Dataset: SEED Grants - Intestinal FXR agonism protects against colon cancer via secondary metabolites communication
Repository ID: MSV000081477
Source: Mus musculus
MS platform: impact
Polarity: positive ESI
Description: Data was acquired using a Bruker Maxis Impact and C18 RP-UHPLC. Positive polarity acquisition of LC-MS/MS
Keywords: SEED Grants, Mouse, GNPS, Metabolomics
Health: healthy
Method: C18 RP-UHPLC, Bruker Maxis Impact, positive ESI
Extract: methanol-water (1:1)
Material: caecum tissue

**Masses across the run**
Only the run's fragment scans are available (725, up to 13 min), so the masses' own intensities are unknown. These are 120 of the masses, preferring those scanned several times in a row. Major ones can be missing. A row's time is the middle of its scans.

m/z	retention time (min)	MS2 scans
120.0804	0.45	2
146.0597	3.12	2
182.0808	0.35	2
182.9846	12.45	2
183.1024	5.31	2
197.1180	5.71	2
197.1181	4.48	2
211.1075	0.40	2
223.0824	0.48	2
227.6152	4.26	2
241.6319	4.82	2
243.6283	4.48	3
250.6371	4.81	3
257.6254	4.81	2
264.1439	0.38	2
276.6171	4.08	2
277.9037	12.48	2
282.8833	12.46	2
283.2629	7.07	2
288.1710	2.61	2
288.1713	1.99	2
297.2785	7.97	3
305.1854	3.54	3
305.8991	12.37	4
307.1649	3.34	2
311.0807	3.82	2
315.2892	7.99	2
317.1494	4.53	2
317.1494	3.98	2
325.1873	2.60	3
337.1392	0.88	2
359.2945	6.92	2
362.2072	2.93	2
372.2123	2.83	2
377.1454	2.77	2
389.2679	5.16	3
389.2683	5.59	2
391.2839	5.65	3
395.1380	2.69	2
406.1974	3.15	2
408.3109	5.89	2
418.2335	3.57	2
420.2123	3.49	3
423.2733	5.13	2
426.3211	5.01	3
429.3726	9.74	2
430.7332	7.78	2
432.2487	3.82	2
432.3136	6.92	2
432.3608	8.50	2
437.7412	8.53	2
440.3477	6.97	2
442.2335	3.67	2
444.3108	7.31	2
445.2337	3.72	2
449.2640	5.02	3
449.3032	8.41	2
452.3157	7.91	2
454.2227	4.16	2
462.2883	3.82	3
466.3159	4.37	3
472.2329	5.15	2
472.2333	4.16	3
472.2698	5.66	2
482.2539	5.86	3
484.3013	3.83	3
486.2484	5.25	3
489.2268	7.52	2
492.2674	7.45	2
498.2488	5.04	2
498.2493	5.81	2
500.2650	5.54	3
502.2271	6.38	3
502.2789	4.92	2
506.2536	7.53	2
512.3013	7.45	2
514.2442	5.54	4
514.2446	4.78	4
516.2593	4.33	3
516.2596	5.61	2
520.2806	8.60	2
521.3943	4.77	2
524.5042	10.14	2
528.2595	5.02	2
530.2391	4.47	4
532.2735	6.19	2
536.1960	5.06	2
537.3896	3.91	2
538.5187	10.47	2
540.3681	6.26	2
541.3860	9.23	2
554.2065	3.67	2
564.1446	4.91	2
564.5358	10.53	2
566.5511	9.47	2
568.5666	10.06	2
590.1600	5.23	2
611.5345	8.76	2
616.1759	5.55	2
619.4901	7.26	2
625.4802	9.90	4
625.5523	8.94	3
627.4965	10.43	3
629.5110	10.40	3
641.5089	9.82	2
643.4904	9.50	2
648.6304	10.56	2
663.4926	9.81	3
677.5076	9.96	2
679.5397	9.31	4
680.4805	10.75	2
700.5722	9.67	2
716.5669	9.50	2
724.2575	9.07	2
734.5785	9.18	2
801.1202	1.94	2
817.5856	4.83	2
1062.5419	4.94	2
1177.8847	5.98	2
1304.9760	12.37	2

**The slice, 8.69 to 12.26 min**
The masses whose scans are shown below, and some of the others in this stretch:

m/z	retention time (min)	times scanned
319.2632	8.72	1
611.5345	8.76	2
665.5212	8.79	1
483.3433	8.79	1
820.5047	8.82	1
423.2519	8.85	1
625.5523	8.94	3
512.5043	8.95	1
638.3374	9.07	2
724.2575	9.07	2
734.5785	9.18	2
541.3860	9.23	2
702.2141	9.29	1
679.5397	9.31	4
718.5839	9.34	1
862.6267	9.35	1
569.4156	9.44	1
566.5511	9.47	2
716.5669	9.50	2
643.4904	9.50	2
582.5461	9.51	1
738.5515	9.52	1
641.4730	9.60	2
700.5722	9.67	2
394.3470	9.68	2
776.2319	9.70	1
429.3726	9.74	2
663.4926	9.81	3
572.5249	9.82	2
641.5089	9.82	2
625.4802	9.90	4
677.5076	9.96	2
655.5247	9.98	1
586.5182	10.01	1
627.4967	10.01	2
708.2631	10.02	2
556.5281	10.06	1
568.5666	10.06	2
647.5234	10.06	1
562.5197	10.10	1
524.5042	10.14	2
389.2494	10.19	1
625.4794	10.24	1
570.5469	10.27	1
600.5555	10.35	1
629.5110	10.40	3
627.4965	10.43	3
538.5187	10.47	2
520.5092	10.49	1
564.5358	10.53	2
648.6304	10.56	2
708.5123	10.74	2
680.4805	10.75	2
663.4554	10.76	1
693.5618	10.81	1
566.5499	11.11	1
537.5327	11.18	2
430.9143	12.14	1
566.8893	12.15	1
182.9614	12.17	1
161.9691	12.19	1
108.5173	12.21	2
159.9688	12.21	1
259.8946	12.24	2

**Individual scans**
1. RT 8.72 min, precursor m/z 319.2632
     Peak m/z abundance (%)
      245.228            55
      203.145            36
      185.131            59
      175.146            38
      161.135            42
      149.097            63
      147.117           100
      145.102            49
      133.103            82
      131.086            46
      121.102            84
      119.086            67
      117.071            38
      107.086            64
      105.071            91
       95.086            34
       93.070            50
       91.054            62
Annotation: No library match. No formula scored well. Low-mass fragments fit 147.117 C11H15+, 93.070 C7H9+, 91.054 C7H7+.

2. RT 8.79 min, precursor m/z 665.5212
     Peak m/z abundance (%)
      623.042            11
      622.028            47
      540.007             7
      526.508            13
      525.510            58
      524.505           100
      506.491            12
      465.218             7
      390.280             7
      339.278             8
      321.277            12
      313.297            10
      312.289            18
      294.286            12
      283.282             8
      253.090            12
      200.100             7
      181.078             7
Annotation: A weak lead: PE-Cer 33:0;O3, C35H73N2O7P, [M+H]+. This scan alone may not settle the call. (p = 0.59).
Peak formulas, by exact mass: m/z 312.289 C19H38NO2+; m/z 321.277 C21H37O2+; m/z 506.491 C33H64NO2+

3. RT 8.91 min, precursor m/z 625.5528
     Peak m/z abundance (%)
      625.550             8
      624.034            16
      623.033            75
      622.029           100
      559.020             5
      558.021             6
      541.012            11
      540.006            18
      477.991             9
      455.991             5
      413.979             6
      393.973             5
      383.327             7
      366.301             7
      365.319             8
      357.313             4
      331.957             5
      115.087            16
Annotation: Ion formula C37H73N2O5+; adduct and structure open. Some main peaks are unassigned, so the spectrum may be mixed.

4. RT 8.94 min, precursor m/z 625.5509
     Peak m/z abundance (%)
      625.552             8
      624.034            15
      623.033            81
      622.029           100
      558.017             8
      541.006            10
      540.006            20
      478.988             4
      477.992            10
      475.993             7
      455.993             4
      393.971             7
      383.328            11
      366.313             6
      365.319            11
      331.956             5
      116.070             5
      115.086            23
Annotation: Ion formula C37H73N2O5+; adduct and structure open. Some main peaks are unassigned, so the spectrum may be mixed.

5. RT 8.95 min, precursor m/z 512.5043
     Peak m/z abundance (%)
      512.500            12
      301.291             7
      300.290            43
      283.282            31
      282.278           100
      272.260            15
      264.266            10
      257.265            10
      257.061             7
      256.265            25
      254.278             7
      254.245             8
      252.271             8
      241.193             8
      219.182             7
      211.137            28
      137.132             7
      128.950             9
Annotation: Ion formula probably C32H66NO3+. (p = 0.52).
Peak formulas, by exact mass: m/z 137.132 C10H17+; m/z 282.278 C18H36NO+; m/z 300.290 C18H38NO2+; m/z 512.500 C32H66NO3+ (precursor)

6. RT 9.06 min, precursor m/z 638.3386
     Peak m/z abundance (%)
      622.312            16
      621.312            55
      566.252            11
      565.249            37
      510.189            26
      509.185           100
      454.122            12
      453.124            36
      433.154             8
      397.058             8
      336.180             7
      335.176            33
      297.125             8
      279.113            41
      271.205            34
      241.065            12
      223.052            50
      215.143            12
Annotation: Tentatively CC(C)(C)c1ccc(OP2OCC3(CO2)COP(=O)(Oc2ccc(C(C)(C)C)cc2C(C)(C)C)OC3)c(C(C)(C)C)c1 (C33H50O7P2, [M+NH4]+). (p = 0.53).
Peak formulas, by exact mass: m/z 215.143 C15H19O+; m/z 223.052 C11H12O3P+; m/z 271.205 C19H27O+; m/z 279.113 C15H20O3P+; m/z 297.125 C15H22O4P+; m/z 335.176 C19H28O3P+; m/z 397.058 C17H19O7P2+; m/z 433.154 C19H31O7P2+; m/z 509.185 C25H35O7P2+
Candidates for C33H50O7P2 [M+NH4]+, with the chance of each: CC(C)(C)c1ccc(OP2OCC3(CO2)COP(=O)(Oc2ccc(C(C)(C)C)cc2C(C)(C)C)OC3)c(C(C)(C)C)c1: 0.53; none of these: 0.47

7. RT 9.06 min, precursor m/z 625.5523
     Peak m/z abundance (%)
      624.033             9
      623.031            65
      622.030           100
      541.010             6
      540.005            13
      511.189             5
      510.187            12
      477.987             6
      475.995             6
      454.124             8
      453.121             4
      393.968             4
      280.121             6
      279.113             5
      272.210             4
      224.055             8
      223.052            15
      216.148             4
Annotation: Ion formula probably C37H73N2O5+. This scan alone may not settle the call. Some main peaks are unassigned, so the spectrum may be mixed.

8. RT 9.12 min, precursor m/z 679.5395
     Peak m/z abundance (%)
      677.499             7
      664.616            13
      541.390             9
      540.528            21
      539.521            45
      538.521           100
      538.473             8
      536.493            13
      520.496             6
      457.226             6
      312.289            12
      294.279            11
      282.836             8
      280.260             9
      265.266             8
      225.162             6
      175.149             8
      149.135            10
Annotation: A weak lead: PE-Cer 34:0;O3, C36H75N2O7P, [M+H]+. This scan alone may not settle the call. (p = 0.58).
Peak formulas, by exact mass: m/z 225.162 C10H26O3P+; m/z 294.279 C19H36NO+; m/z 312.289 C19H38NO2+

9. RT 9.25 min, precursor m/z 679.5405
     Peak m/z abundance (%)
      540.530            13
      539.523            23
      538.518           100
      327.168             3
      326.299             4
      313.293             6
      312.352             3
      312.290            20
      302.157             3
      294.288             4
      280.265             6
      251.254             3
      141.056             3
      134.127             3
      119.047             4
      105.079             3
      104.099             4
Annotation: A weak lead: PE-Cer 34:0;O3, C36H75N2O7P, [M+H]+. This scan alone may not settle the call. (p = 0.54).
Peak formulas, by exact mass: m/z 538.518 C34H68NO3+

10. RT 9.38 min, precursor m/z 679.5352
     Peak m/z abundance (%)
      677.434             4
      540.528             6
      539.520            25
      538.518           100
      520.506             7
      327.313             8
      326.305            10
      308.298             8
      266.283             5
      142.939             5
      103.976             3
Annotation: A weak lead: PE-Cer 34:0;O3, C36H75N2O7P, [M+H]+. (p = 0.60).
Peak formulas, by exact mass: m/z 266.283 C18H36N+; m/z 326.305 C20H40NO2+; m/z 520.506 C34H66NO2+; m/z 538.518 C34H68NO3+

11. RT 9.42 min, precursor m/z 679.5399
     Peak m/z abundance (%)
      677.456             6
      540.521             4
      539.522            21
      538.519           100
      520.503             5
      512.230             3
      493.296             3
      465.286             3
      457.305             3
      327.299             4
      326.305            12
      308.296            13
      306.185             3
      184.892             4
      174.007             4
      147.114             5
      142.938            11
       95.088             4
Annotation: A weak lead: PE-Cer 34:0;O3, C36H75N2O7P, [M+H]+. This scan alone may not settle the call. (p = 0.58).
Peak formulas, by exact mass: m/z 326.305 C20H40NO2+; m/z 538.519 C34H68NO3+

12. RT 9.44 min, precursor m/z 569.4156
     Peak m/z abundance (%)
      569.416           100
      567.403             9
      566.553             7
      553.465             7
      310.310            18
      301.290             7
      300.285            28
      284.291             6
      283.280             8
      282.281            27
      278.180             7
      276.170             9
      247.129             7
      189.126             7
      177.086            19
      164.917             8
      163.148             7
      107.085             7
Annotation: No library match. No formula scored well. Low-mass fragments fit 163.148 C12H19+, 107.085 C8H11+.

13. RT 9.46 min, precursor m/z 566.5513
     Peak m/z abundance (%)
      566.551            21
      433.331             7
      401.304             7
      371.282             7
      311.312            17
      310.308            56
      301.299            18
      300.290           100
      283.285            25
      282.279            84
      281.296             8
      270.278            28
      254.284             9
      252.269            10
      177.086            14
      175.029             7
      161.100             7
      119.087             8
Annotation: Ion formula probably C36H72NO3+. This scan alone may not settle the call. (p = 0.89).
Peak formulas, by exact mass: m/z 254.284 C17H36N+; m/z 270.278 C17H36NO+; m/z 282.279 C18H36NO+; m/z 300.290 C18H38NO2+; m/z 566.551 C36H72NO3+ (precursor)

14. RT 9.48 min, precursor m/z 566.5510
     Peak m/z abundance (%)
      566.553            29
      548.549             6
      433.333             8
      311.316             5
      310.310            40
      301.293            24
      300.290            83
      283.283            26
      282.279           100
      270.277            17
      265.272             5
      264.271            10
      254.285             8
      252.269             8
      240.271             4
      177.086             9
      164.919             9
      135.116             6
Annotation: Ion formula probably C36H72NO3+. This scan alone may not settle the call. (p = 0.89).
Peak formulas, by exact mass: m/z 135.116 C10H15+; m/z 282.279 C18H36NO+; m/z 300.290 C18H38NO2+; m/z 310.310 C20H40NO+; m/z 566.553 C36H72NO3+ (precursor)

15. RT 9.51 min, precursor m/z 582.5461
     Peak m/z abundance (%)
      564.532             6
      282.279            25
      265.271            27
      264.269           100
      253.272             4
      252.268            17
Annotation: A weak lead: Cer 36:1;O3, C36H71NO4, [M+H]+. (p = 0.54).
Peak formulas, by exact mass: m/z 252.268 C17H34N+; m/z 264.269 C18H34N+; m/z 282.279 C18H36NO+; m/z 564.532 C36H70NO3+

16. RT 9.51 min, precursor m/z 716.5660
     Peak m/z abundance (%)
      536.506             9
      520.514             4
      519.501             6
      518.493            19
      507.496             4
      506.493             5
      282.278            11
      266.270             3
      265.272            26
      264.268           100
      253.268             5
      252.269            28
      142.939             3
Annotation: Likely the lipid HexCer 34:1;O3 (C40H77NO9, [M+H]+). (p = 0.70).
Peak formulas, by exact mass: m/z 252.269 C17H34N+; m/z 264.268 C18H34N+; m/z 282.278 C18H36NO+; m/z 506.493 C33H64NO2+; m/z 518.493 C34H64NO2+

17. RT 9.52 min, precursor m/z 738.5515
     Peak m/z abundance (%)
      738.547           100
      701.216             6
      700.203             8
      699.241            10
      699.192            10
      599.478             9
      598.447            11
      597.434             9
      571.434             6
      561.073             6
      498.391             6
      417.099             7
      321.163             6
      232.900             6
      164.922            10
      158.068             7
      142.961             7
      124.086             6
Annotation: Appears at about the same time as scan 16, and together they fit one molecule, C40H77NO9, as [M+H]+ there and [M+Na]+ here. So this ion is probably C40H77NNaO9+.

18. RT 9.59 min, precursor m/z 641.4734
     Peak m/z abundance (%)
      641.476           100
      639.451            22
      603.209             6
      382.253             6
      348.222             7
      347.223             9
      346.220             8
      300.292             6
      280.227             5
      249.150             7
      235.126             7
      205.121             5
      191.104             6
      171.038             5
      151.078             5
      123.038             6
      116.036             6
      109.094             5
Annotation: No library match. No formula scored well.

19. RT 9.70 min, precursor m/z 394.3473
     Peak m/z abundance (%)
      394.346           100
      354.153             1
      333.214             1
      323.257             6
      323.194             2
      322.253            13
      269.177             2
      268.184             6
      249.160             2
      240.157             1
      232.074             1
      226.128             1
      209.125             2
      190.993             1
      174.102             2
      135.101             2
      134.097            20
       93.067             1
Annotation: Ion formula probably C28H44N+.

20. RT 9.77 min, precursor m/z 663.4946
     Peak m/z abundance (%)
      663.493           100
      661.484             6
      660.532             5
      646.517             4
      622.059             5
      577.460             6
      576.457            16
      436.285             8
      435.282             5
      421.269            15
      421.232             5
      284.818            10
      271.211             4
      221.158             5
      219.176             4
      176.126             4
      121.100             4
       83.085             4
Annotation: Ion formula probably C36H72O8P+.

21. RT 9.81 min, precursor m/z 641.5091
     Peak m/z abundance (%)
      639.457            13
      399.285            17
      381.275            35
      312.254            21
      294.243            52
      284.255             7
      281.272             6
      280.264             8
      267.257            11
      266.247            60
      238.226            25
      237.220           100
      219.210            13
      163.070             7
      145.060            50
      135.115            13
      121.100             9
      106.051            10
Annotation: Ion C36H69N2O7+, likely [M+H]+ of C36H68N2O7; structure open. (p = 0.98).
Peak formulas, by exact mass: m/z 121.100 C9H13+; m/z 135.115 C10H15+; m/z 145.060 C5H9N2O3+; m/z 163.070 C5H11N2O4+; m/z 219.210 C16H27+; m/z 237.220 C16H29O+; m/z 266.247 C17H32NO+; m/z 294.243 C18H32NO2+; m/z 312.254 C18H34NO3+; m/z 381.275 C21H37N2O4+; m/z 399.285 C21H39N2O5+
Candidates for C36H68N2O7 [M+H]+, with the chance of each: Topostin D (D640), CCCCCCCCCCCCCC(CC(=O)NCC(=O)NC(CO)C(=O)O)OC(=O)CCCCCCCCCCCC(C)C: 0.21; CC(C)CCCCCCCCCCCC(=O)OC(CCCCCCCCCCC(C)C)CC(=O)NCC(=O)NC(CO)C(=O)O: 0.20; NAGlySer 15:0/16:0, CCCCCCCCCCCCCCC(=O)OC(CCCCCCCC)CCCCCCC(=O)NCC(=O)NC(CO)C(=O)O: 0.13; none of these: 0.46

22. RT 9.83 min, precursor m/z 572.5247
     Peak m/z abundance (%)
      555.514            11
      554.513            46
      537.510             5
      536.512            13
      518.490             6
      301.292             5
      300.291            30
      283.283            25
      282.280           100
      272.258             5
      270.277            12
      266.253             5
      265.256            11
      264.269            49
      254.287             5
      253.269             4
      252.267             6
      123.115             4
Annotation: Ion formula C34H70NO5+; adduct and structure open.

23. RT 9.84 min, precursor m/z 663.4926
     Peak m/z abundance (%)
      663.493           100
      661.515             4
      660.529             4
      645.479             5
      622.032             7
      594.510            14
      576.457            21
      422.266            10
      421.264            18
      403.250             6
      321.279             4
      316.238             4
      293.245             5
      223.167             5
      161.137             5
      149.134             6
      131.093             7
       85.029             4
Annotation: Comes out with scan 21, and the two masses fit one molecule, C36H68N2O7, as [M+H]+ there and [M+Na]+ here. So this ion is probably C36H68N2NaO7+.

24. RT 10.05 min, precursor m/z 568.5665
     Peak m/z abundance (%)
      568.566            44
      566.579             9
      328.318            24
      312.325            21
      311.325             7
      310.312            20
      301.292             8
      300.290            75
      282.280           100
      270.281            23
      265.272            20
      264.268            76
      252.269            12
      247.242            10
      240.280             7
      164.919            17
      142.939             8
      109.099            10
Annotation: Ion formula probably C36H74NO3+.

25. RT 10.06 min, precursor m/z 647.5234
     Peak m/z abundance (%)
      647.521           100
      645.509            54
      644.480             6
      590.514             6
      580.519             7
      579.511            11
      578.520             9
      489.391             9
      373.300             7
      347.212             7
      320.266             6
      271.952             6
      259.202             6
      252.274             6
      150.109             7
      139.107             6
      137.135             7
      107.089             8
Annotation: Ion formula probably C40H71O6+.

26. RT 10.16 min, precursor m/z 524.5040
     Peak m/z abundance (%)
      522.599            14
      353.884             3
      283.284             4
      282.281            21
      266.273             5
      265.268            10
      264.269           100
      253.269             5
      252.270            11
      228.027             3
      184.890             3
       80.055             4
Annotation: Ion formula C33H66NO3+; adduct and structure open. This scan alone may not settle the call.

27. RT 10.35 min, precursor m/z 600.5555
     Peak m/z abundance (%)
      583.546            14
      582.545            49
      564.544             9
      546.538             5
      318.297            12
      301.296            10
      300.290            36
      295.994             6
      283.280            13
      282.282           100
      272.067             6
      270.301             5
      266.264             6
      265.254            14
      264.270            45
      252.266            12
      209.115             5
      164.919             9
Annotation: Ion formula C36H74NO5+; adduct and structure open. This scan alone may not settle the call.

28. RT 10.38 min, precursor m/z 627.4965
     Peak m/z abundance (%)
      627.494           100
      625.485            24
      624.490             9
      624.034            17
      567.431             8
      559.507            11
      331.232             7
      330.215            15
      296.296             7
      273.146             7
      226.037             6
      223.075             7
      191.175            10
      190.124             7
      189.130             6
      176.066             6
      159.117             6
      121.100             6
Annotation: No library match. No formula scored well. Low-mass fragments fit 159.117 C12H15+, 121.100 C9H13+.

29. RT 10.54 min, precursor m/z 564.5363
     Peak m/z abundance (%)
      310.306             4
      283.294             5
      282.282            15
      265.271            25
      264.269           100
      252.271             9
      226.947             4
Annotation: A weak lead: Cer 36:2;O2, C36H69NO3, [M+H]+. This scan alone may not settle the call. (p = 0.53).
Peak formulas, by exact mass: m/z 264.269 C18H34N+

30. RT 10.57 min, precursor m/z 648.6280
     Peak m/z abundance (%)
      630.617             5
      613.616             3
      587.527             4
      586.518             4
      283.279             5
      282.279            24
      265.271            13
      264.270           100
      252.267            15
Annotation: Ion formula probably C42H82NO3+. This scan alone may not settle the call.

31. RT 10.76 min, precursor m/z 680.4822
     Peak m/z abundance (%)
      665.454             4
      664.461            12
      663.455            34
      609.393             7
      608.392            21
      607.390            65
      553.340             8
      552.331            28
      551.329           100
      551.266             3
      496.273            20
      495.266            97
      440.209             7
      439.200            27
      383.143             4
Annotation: Likely Tris(2,4-di-tert-butylphenyl)phosphate, CC(C)(C)c1ccc(OP(=O)(Oc2ccc(C(C)(C)C)cc2C(C)(C)C)Oc2ccc(C(C)(C)C)cc2C(C)(C)C)c(C(C)(C)C)c1 (C42H63O4P, [M+NH4]+). (p = 0.80). Class: Organic phosphoric acids and derivatives.
Peak formulas, by exact mass: m/z 495.266 C30H40O4P+; m/z 496.273 C30H41O4P+•; m/z 551.329 C34H48O4P+; m/z 607.390 C38H56O4P+; m/z 664.461 C42H65O4P+•
Candidates for C42H63O4P [M+NH4]+, with the chance of each: Tris(2,4-di-tert-butylphenyl)phosphate, CC(C)(C)c1ccc(OP(=O)(Oc2ccc(C(C)(C)C)cc2C(C)(C)C)Oc2ccc(C(C)(C)C)cc2C(C)(C)C)c(C(C)(C)C)c1: 0.80; none of these: 0.20

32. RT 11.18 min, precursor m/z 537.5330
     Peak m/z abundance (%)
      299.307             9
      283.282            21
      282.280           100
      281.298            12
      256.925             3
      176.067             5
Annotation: Ion formula C34H69N2O2+; adduct and structure open. This scan alone may not settle the call.

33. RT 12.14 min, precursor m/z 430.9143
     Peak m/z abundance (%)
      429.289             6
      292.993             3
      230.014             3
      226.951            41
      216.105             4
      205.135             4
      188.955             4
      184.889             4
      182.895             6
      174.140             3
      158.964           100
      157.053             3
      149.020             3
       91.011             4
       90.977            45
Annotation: Likely salt cluster ion. (p = 0.84)

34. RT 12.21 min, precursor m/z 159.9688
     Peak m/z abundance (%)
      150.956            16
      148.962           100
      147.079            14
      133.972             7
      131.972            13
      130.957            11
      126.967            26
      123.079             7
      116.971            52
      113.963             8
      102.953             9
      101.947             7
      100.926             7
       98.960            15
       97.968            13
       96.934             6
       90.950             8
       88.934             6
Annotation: Likely inorganic or metal-containing ion. (p = 0.65)

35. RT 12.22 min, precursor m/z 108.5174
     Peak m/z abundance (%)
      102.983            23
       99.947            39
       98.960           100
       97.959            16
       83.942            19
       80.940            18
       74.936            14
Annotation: Likely inorganic or metal-containing ion. (p = 0.80)

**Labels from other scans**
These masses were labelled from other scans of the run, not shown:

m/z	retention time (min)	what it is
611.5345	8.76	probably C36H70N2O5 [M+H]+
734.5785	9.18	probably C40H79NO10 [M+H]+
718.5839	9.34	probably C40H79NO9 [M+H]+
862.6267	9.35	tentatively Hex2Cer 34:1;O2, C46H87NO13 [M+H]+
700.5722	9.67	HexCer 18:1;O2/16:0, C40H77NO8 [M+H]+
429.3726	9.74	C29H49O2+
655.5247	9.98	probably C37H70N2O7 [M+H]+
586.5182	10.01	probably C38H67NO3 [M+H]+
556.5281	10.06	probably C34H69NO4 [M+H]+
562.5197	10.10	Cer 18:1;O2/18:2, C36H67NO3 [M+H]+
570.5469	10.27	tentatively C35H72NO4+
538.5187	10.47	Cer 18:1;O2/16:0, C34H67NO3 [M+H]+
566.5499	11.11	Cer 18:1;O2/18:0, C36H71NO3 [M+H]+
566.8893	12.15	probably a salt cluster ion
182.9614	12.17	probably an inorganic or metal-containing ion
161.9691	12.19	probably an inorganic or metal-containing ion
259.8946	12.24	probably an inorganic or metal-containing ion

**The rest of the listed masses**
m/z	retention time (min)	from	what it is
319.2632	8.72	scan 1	unknown
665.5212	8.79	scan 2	tentatively PE-Cer 33:0;O3, C35H73N2O7P [M+H]+
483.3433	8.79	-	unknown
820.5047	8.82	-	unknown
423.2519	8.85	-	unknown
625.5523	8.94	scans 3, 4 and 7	probably C37H73N2O5+ (the spectrum may be mixed)
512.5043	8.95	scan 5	tentatively C32H66NO3+
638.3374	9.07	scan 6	tentatively CC(C)(C)c1ccc(OP2OCC3(CO2)COP(=O)(Oc2ccc(C(C)(C)C)cc2C(C)(C)C)OC3)c(C(C)(C)C)c1, C33H50O7P2 [M+NH4]+, usually a lab contaminant
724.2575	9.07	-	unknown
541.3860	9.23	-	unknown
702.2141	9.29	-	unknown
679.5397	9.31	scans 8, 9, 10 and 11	tentatively PE-Cer 34:0;O3, C36H75N2O7P [M+H]+
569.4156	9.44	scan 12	unknown
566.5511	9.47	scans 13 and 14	tentatively C36H72NO3+
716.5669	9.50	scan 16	likely HexCer 34:1;O3, C40H77NO9 [M+H]+
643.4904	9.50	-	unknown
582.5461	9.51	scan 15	tentatively Cer 36:1;O3, C36H71NO4 [M+H]+
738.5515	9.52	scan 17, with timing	probably [M+Na]+ of the molecule that gives 716.5669 (likely HexCer 34:1;O3)
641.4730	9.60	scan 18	unknown
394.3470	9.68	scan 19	tentatively C28H44N+
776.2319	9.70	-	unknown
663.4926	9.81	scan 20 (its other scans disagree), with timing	tentatively C36H72O8P+, though it may just be [M+Na]+ of the molecule that gives 641.5089 (C36H68N2O7)
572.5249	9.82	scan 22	probably C34H70NO5+
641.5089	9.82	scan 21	probably C36H68N2O7 [M+H]+
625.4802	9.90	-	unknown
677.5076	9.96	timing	probably [M+Na]+ of the molecule that gives 655.5247 (C37H70N2O7)
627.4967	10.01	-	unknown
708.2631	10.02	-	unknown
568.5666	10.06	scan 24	tentatively C36H74NO3+
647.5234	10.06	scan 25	tentatively C40H71O6+
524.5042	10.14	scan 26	probably C33H66NO3+
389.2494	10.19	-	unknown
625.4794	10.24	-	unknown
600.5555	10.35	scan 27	probably C36H74NO5+
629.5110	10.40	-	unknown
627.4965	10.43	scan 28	unknown
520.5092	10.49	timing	probably [M+H-H2O]+ of the molecule that gives 538.5187 (Cer 18:1;O2/16:0)
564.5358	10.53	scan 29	tentatively Cer 36:2;O2, C36H69NO3 [M+H]+
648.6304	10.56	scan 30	tentatively C42H82NO3+
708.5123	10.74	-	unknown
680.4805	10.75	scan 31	likely Tris(2,4-di-tert-butylphenyl)phosphate, C42H63O4P [M+NH4]+, usually a lab contaminant
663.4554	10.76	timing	probably [M+H]+ of the molecule that gives 680.4805 (likely Tris(2,4-di-tert-butylphenyl)phosphate), usually a lab contaminant
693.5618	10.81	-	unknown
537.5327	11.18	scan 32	probably C34H69N2O2+
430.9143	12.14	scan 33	probably a salt cluster ion
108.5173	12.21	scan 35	probably an inorganic or metal-containing ion
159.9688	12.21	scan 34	probably an inorganic or metal-containing ion

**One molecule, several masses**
- At 9.50 min, 2 masses probably come from one molecule, likely HexCer 34:1;O3 (C40H77NO9): 716.5669 [M+H]+ and 738.5515 [M+Na]+.
- At 9.98 min, 2 masses probably come from one molecule, C37H70N2O7: 655.5247 [M+H]+ and 677.5076 [M+Na]+.
- At 10.47 min, 2 masses probably come from one molecule, Cer 18:1;O2/16:0 (C34H67NO3): 538.5187 [M+H]+ and 520.5092 [M+H-H2O]+.
- At 10.75 min, 2 masses probably come from one molecule, likely Tris(2,4-di-tert-butylphenyl)phosphate (C42H63O4P), usually a lab contaminant: 680.4805 [M+NH4]+ and 663.4554 [M+H]+.